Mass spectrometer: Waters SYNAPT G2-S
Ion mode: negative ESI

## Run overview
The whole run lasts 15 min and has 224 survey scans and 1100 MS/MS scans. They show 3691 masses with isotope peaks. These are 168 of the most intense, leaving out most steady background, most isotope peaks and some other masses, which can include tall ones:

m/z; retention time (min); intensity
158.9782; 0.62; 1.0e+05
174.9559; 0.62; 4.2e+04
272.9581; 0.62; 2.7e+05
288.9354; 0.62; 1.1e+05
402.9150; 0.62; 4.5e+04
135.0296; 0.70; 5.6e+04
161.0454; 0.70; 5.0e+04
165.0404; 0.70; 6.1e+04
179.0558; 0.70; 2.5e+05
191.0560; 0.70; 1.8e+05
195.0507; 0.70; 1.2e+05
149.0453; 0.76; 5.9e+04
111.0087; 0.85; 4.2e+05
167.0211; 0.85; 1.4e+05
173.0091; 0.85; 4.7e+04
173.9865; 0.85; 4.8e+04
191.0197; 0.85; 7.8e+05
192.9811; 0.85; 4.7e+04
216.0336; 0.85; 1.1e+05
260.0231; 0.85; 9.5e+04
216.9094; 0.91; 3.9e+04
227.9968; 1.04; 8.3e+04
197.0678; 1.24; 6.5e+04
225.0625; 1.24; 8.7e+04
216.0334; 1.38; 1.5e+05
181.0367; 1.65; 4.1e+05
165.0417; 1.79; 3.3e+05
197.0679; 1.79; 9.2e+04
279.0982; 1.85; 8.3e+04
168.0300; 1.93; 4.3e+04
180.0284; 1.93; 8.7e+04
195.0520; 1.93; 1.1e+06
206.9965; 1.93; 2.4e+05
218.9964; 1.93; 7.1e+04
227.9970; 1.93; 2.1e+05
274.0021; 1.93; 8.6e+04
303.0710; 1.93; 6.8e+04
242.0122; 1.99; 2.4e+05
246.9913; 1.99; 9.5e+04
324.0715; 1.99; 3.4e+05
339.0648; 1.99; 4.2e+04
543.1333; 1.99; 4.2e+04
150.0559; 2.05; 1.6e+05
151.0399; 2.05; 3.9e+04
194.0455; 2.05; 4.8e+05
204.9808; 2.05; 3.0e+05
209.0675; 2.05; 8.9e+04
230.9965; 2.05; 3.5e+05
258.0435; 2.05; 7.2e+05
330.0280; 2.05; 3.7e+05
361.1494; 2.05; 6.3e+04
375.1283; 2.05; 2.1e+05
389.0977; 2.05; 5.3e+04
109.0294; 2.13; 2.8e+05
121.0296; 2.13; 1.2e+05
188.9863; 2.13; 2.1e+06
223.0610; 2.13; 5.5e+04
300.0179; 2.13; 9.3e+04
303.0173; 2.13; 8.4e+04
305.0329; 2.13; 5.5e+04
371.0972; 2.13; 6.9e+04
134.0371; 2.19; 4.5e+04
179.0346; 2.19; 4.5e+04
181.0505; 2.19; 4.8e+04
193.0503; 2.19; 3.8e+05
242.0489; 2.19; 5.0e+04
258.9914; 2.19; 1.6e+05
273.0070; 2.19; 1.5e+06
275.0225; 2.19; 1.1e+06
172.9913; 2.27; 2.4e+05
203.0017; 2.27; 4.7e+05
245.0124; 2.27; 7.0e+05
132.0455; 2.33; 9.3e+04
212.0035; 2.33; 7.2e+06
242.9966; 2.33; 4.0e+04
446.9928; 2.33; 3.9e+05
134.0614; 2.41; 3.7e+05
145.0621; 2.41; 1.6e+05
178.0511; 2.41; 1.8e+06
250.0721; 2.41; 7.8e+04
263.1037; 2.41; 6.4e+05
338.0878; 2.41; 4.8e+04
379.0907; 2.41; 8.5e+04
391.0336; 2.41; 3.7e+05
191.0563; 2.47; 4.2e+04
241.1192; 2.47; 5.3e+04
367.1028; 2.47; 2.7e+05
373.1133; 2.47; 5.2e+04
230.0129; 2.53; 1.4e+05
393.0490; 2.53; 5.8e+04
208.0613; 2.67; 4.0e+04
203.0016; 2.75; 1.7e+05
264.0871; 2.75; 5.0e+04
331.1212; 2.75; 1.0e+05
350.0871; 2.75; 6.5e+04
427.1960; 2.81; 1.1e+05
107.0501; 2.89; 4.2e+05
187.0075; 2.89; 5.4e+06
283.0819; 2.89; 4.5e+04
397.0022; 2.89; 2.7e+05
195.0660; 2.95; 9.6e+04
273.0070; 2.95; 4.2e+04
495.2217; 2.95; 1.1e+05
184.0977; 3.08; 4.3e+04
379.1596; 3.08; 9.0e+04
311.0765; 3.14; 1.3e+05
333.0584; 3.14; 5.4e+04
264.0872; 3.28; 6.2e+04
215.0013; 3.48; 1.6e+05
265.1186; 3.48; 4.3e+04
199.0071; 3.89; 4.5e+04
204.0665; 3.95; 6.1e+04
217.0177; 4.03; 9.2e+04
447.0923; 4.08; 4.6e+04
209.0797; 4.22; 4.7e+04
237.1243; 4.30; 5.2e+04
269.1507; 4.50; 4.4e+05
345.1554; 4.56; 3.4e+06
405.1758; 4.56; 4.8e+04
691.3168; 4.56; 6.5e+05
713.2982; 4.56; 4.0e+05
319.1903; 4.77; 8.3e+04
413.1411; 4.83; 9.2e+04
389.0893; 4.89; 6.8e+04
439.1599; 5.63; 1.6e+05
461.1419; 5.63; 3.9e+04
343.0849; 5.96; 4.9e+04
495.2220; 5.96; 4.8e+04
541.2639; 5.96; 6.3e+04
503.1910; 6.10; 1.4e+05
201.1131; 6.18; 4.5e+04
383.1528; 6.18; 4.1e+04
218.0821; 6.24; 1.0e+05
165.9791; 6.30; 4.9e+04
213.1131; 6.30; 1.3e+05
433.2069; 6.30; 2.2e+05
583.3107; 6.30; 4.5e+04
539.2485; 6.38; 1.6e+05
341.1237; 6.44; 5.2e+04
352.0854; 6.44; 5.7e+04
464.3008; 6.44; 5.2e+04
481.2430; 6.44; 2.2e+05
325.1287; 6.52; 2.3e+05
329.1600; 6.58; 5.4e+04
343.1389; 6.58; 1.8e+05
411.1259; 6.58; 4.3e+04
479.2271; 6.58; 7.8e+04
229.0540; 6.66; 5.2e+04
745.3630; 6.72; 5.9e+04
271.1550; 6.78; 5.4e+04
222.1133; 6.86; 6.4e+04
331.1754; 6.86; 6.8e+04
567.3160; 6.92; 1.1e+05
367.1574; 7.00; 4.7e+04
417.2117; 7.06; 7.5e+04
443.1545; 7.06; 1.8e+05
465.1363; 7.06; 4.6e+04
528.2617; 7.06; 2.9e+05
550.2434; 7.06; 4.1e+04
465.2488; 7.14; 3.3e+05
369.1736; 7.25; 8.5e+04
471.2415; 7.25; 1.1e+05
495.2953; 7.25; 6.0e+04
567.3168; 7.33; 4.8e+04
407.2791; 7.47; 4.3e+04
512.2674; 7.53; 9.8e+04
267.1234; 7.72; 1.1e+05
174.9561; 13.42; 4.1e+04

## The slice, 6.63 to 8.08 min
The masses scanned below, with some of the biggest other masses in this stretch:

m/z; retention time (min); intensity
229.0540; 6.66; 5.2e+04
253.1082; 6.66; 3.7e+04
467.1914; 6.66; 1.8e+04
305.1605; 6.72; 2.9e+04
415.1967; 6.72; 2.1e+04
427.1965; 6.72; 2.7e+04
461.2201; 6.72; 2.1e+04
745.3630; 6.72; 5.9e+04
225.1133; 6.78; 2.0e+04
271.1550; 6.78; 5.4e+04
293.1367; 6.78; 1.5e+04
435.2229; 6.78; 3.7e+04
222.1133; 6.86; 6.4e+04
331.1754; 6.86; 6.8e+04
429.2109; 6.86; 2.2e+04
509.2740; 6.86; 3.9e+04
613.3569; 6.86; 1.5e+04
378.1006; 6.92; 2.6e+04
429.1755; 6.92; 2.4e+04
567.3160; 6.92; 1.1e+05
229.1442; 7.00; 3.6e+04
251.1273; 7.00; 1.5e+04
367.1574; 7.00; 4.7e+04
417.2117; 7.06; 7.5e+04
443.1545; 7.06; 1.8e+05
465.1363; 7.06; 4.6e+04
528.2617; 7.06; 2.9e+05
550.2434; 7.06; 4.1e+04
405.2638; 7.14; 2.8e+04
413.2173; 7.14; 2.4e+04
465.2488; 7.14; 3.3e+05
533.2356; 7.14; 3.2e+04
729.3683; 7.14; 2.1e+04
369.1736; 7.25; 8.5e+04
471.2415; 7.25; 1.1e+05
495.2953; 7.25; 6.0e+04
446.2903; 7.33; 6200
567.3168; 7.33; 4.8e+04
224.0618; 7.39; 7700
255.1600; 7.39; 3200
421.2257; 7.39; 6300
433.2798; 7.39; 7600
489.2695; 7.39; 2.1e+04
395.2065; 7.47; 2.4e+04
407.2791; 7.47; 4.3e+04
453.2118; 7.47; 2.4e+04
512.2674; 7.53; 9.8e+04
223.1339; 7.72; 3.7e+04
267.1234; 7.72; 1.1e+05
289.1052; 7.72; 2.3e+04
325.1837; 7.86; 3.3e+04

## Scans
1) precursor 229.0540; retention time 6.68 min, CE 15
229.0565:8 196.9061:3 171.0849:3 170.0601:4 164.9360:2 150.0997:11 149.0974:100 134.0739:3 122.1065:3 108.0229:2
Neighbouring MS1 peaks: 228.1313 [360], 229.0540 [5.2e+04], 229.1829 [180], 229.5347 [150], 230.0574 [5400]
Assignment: C10H13O4S-; most likely C10H14O4S as [M-H]-. No structure assigned. Class: Organic sulfuric acids and derivatives. A better scan would help confirm this.
Candidates for C10H14O4S [M-H]-, with the chance of each:
thymol sulfate, Cc1ccc(C(C)C)c(OS(=O)(=O)O)c1: 0.09
(2-methyl-5-propan-2-ylphenyl) hydrogen sulfate, Cc1ccc(C(C)C)cc1OS(=O)(=O)O: 0.08
not listed: 0.83
Fragment ions:
m/z 149.0974 C10H13O- loss of SO3
m/z 229.0565 C10H13O4S- (precursor)

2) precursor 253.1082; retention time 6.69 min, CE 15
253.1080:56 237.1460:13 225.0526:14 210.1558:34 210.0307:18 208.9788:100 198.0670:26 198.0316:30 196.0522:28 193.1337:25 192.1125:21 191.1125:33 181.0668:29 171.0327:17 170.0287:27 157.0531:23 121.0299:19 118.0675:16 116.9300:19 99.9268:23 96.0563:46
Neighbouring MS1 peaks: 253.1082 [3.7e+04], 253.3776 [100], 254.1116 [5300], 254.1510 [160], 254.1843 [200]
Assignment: Tentative composition C13H17O5-. A better scan would help confirm this. Much of the strong signal is not assigned to this ion.

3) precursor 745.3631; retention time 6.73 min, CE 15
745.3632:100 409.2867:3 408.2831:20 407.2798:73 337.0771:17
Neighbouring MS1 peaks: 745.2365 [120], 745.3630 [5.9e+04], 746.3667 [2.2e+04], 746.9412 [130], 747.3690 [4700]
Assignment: Ion formula C36H57O16-; adduct and structure open. Class: Steroids and steroid derivatives.
Fragment ions:
m/z 337.0771 C12H17O11-
m/z 407.2798 C24H39O5-
m/z 745.3632 C36H57O16- (precursor)

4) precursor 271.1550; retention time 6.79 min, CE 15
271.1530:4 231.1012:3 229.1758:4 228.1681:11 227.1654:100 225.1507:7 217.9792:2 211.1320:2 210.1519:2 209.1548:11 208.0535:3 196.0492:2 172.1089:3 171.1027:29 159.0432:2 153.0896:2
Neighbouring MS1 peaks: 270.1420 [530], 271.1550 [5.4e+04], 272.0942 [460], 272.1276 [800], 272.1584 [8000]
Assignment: Ion formula C14H23O5-; adduct and structure open.
Fragment ions:
m/z 171.1027 C9H15O3-
m/z 209.1548 C13H21O2- loss of CH2O3
m/z 225.1507 C13H21O3- loss of CH2O2
m/z 227.1654 C13H23O3- loss of CO2
m/z 271.1530 C14H23O5- (precursor)

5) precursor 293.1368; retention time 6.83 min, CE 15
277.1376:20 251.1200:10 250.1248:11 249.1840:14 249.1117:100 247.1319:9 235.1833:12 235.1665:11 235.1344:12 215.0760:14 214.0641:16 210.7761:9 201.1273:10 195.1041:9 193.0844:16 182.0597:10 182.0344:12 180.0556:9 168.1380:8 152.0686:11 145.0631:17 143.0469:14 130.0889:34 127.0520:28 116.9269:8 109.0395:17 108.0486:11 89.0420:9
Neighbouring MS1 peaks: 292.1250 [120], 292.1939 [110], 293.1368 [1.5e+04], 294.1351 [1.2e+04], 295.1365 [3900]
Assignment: Ion formula C14H22NaO5-; adduct and structure open. This ion alone may not settle the call.
Fragment ions:
m/z 143.0469 C8H8NaO-
m/z 145.0631 C8H10NaO-
m/z 193.0844 C9H14NaO3-
m/z 195.1041 C11H15O3- loss of C3H7NaO2
m/z 235.1344 C14H19O3-
m/z 247.1319 C13H20NaO3- loss of CH2O2

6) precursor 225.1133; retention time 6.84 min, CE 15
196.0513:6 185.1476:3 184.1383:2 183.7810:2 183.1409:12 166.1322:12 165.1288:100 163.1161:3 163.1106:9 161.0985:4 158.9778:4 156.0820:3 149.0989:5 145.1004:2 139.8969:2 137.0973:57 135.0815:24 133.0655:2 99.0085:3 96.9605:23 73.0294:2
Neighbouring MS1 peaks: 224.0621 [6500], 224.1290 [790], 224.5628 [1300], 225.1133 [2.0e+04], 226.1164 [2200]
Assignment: Ion formula C12H17O4-; adduct and structure open.
Fragment ions:
m/z 135.0815 C9H11O- loss of C3H6O3
m/z 137.0973 C9H13O- loss of C3H4O3
m/z 161.0985 C11H13O- loss of CH2O2 + H2O

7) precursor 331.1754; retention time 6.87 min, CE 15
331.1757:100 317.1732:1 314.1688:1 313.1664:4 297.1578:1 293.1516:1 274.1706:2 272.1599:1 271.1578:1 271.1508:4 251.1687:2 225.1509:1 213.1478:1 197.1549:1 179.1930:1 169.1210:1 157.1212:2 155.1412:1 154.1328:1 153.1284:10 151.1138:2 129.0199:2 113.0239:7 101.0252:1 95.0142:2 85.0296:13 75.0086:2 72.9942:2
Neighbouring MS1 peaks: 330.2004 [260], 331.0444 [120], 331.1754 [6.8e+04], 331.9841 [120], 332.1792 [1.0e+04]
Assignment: Ion formula C16H27O7-; adduct and structure open.
Fragment ions:
m/z 72.9942 C2HO3-
m/z 75.0086 C2H3O3-
m/z 85.0296 C4H5O2-
m/z 95.0142 C5H3O2-
m/z 101.0252 C4H5O3-
m/z 113.0239 C5H5O3-
m/z 129.0199 C5H5O4-
m/z 151.1138 C10H15O-
m/z 153.1284 C10H17O-
m/z 197.1549 C12H21O2-
m/z 225.1509 C13H21O3-
m/z 313.1664 C16H25O6- loss of H2O
m/z 331.1757 C16H27O7- (precursor)

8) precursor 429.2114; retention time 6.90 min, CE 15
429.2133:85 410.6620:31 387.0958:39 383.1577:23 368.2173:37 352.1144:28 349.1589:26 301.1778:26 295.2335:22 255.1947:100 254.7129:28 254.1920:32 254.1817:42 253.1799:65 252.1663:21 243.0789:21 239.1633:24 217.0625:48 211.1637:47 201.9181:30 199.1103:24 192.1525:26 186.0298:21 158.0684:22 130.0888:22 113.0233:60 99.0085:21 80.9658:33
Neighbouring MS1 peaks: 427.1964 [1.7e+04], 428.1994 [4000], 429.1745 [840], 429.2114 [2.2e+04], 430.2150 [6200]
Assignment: Mass differences fit C6H8O6 to 253.1799. Formula: undetermined. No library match.

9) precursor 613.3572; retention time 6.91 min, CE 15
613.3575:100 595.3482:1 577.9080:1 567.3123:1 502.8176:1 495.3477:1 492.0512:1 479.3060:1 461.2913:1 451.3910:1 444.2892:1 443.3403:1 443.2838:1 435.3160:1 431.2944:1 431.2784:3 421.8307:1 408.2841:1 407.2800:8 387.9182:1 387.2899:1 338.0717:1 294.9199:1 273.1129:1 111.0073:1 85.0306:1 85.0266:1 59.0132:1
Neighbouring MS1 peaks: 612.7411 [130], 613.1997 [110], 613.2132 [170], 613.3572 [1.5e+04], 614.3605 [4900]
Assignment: Mass differences fit H2O to 595.3482. Formula: undetermined. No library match.

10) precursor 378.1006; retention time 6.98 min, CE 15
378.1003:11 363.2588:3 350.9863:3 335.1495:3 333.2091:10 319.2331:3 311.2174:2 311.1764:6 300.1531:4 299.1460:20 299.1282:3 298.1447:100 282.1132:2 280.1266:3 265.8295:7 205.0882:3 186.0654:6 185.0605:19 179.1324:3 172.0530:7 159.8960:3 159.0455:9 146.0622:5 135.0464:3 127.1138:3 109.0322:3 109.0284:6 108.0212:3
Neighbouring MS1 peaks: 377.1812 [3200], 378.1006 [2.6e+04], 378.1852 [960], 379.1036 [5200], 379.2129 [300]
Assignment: C18H20NO6S-; most likely C18H21NO6S as [M-H]-. No structure assigned.
Fragment ions:
m/z 109.0284 C6H5O2-
m/z 146.0622 C9H8NO-
m/z 159.0455 C10H7O2-
m/z 185.0605 C12H9O2-
m/z 298.1447 C18H20NO3- loss of SO3
m/z 378.1003 C18H20NO6S- (precursor)

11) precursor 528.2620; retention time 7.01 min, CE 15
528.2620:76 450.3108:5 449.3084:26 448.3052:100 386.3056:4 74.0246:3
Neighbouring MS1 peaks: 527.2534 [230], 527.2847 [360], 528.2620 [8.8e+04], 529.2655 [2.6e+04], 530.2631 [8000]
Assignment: C26H42NO8S-; most likely C26H43NO8S as [M-H]-. No structure assigned. Class: Steroids and steroid derivatives.
Candidates for C26H43NO8S [M-H]-, with the chance of each:
CC(CCC(=O)NCC(=O)O)C1CCC2C3C(O)CC4CC(OS(=O)(=O)O)CCC4(C)C3CCC12C: 0.17
not listed: 0.83
Fragment ions:
m/z 386.3056 C25H40NO2-
m/z 448.3052 C26H42NO5- loss of SO3
m/z 528.2620 C26H42NO8S- (precursor)

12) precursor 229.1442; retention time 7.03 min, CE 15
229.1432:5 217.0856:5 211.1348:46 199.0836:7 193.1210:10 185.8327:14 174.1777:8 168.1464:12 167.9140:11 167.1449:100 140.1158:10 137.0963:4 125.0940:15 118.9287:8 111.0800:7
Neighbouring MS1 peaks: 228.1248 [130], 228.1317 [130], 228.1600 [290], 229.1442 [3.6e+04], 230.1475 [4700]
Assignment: C12H21O4-; most likely C12H22O4 as [M-H]-. No structure assigned. Class: Fatty Acyls. A better scan would help confirm this.
Candidates for C12H22O4 [M-H]-, with the chance of each:
Dodecanedioic acid, O=C(O)CCCCCCCCCCC(=O)O: 0.39
not listed: 0.61
Fragment ions:
m/z 137.0963 C9H13O- loss of C3H8O3
m/z 167.1449 C11H19O- loss of CH2O3
m/z 211.1348 C12H19O3- loss of H2O
m/z 229.1432 C12H21O4- (precursor)

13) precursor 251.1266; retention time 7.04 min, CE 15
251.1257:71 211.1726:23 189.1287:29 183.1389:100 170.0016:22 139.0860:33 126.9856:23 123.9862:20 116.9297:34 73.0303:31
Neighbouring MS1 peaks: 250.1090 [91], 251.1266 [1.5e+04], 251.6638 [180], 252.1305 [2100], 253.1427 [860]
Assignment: Elutes with scan 12, and the two masses fit one molecule, C12H22O4, as [M-H]- there and [M+Na-2H]- here. So this ion is probably C12H20NaO4-.

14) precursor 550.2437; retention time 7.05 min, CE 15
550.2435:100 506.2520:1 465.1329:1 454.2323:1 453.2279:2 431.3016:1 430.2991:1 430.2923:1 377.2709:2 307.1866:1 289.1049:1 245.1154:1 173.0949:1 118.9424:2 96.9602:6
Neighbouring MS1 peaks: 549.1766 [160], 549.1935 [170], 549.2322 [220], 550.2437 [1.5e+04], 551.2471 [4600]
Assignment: Appears at about the same time as scan 11, and together they fit one molecule, C26H43NO8S, as [M-H]- there and [M+Na-2H]- here. That would make the ion C26H41NNaO8S-.
Fragment ions:
m/z 96.9602 HO4S-
m/z 173.0949 C10H14NaO-
m/z 245.1154 C13H18NaO3-
m/z 307.1866 C16H28NaO4-
m/z 430.2923 C24H41NNaO4-
m/z 506.2520 C25H41NNaO6S- loss of CO2
m/z 550.2435 C26H41NNaO8S- (precursor)

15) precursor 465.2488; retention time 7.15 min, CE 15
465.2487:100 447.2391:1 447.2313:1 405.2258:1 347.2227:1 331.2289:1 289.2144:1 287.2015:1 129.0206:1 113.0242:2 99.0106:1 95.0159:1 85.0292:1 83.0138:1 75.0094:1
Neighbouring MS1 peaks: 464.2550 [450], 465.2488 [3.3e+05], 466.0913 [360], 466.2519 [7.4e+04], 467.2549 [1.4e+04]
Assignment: Ion formula C25H37O8-; adduct and structure open. Class: Steroids and steroid derivatives.
Fragment ions:
m/z 75.0094 C2H3O3-
m/z 83.0138 C4H3O2-
m/z 85.0292 C4H5O2-
m/z 113.0242 C5H5O3-
m/z 129.0206 C5H5O4-
m/z 287.2015 C19H27O2-
m/z 331.2289 C21H31O3-
m/z 347.2227 C21H31O4-
m/z 405.2258 C23H33O6- loss of C2H4O2
m/z 447.2391 C25H35O7- loss of H2O
m/z 465.2487 C25H37O8- (precursor)

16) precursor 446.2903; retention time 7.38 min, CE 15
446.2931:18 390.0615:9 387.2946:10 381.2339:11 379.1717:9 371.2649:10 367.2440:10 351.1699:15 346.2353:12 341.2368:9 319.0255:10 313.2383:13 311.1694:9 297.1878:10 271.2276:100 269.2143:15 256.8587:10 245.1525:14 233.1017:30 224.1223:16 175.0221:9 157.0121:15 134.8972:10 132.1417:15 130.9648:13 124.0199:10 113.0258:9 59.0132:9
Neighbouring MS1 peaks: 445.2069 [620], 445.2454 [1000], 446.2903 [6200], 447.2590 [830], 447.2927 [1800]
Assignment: C26H40NO5-; most likely C26H41NO5 as [M-H]-. No structure assigned. Class: Steroids and steroid derivatives. A better scan would help confirm this.
Fragment ions:
m/z 59.0132 C2H3O2-
m/z 113.0258 C5H5O3-
m/z 269.2143 C16H29O3-
m/z 271.2276 C16H31O3-
m/z 297.1878 C20H25O2-
m/z 313.2383 C18H33O4-
m/z 446.2931 C26H40NO5- (precursor)

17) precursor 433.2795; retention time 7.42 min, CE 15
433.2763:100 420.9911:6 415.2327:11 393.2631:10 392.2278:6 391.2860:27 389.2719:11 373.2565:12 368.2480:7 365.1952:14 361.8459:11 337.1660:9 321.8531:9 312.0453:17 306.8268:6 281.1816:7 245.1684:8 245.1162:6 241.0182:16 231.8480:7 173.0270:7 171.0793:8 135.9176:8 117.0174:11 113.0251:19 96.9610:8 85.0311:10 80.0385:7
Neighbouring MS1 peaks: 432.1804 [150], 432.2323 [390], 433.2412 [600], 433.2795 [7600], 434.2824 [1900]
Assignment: Mass differences fit C2H4O2 to 373.2565. Formula: undetermined. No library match.

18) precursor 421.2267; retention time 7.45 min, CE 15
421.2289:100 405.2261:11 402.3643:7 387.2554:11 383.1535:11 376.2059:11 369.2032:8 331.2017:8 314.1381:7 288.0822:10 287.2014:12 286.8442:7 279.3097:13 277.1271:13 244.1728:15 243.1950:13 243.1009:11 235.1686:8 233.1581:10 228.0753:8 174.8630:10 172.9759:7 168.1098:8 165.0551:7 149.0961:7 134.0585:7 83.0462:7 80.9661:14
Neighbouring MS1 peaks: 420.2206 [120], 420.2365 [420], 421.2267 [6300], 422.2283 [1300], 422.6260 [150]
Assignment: Tentative composition C20H37O7S-. A better scan would help confirm this.

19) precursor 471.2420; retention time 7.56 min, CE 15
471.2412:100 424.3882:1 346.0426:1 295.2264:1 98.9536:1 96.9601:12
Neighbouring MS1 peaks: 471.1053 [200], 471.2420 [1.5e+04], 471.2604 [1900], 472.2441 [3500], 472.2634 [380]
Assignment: Tentatively Ursodeoxycholic acid 3-sulfate, CC(CCC(=O)O)C1CCC2C3C(O)CC4CC(OS(=O)(=O)O)CCC4(C)C3CCC12C or a related isomer (C24H40O7S, [M-H]-). Class: Steroids and steroid derivatives. A better scan would help confirm this.
Candidates for C24H40O7S [M-H]-, with the chance of each:
Ursodeoxycholic acid 3-sulfate, CC(CCC(=O)O)C1CCC2C3C(O)CC4CC(OS(=O)(=O)O)CCC4(C)C3CCC12C: 0.09
3-Ketopetromyzonol sulfate, CC(CCCOS(=O)(=O)O)C1CCC2C3C(O)CC4CC(=O)CCC4(C)C3CC(O)C12C: 0.08
CC(CCCOS(=O)(=O)O)C1CCCC2C1C(O)CC1C2C(O)CC2CC(=O)CCC21C: 0.05
deoxycholic acid 12-sulfate, CC(CCC(=O)O)C1CCC2C3CCC4CC(O)CCC4(C)C3CC(OS(=O)(=O)O)C12C: 0.04
not listed: 0.74
Fragment ions:
m/z 96.9601 HO4S-
m/z 295.2264 C18H31O3-
m/z 471.2412 C24H39O7S- (precursor)

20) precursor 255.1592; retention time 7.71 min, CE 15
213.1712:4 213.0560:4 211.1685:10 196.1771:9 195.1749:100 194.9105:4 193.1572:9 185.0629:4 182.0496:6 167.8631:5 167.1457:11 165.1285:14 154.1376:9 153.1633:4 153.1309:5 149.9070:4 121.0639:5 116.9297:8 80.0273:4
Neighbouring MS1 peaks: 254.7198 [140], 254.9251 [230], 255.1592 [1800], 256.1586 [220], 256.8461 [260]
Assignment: Tentative composition C14H23O4-. A better scan would help confirm this.
Fragment ions:
m/z 165.1285 C11H17O- loss of C3H6O3
m/z 167.1457 C11H19O- loss of C3H4O3

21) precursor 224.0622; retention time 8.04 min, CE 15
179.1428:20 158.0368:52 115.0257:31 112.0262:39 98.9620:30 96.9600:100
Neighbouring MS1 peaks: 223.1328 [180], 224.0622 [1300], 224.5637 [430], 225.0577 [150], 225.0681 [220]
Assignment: Reads as inorganic or metal-containing ion. A better scan would help confirm this. The spectrum may be mixed.

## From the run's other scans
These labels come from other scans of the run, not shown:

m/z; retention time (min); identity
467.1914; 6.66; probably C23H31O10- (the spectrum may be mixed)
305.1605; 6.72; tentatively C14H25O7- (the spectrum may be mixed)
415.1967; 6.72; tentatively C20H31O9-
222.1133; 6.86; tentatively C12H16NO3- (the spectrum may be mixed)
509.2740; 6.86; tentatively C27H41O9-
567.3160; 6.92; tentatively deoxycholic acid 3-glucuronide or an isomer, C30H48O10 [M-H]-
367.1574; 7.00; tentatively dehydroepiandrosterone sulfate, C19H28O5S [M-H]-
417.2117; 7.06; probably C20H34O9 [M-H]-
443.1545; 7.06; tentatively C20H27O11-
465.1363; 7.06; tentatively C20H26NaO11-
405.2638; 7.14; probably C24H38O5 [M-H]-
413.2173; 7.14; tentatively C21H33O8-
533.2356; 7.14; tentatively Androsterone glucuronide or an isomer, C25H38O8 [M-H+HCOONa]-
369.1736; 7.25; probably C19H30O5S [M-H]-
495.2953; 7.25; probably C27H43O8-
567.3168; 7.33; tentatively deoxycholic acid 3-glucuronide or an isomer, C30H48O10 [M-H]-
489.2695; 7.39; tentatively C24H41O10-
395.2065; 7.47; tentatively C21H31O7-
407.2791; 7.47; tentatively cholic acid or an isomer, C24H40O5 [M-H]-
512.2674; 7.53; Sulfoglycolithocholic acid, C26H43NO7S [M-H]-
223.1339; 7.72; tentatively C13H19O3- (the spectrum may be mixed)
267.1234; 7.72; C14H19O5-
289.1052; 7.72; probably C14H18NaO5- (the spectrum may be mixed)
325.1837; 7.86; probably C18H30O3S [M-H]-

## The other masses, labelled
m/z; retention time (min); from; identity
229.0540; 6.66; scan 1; probably C10H14O4S [M-H]-
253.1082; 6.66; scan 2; tentatively C13H17O5- (the spectrum may be mixed)
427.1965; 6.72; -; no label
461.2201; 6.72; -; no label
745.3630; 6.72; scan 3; C36H57O16-
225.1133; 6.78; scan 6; C12H17O4-
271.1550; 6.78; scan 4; C14H23O5-
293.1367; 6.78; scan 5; probably C14H22NaO5-
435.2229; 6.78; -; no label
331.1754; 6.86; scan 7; C16H27O7-
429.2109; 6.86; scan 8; no label
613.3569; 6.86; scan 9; no label
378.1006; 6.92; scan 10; probably C18H21NO6S [M-H]-
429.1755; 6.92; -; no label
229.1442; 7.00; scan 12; probably C12H22O4 [M-H]-
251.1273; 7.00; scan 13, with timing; probably [M+Na-2H]- of the molecule that gives 229.1442 (C12H22O4)
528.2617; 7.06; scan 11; probably C26H43NO8S [M-H]-
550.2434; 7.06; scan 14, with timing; probably [M+Na-2H]- of the molecule that gives 528.2617 (C26H43NO8S)
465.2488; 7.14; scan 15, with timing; probably [M-H]- of the molecule that gives 533.2356 (tentatively Androsterone glucuronide or an isomer)
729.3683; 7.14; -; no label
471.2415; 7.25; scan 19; tentatively Ursodeoxycholic acid 3-sulfate or an isomer, C24H40O7S [M-H]-
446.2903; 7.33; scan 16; probably C26H41NO5 [M-H]-
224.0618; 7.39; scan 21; probably an inorganic or metal-containing ion
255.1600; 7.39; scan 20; tentatively C14H23O4-
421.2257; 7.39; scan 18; tentatively C20H37O7S-
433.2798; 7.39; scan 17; no label
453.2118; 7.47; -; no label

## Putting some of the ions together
- At 7.00 min, 2 masses probably come from one molecule, C12H22O4: 229.1442 [M-H]- and 251.1273 [M+Na-2H]-.
- At 7.06 min, 2 masses probably come from one molecule, C26H43NO8S: 528.2617 [M-H]- and 550.2434 [M+Na-2H]-.
- At 7.14 min, 2 masses probably come from one molecule, tentatively Androsterone glucuronide or an isomer (C25H38O8): 533.2356 [M-H+HCOONa]- and 465.2488 [M-H]-.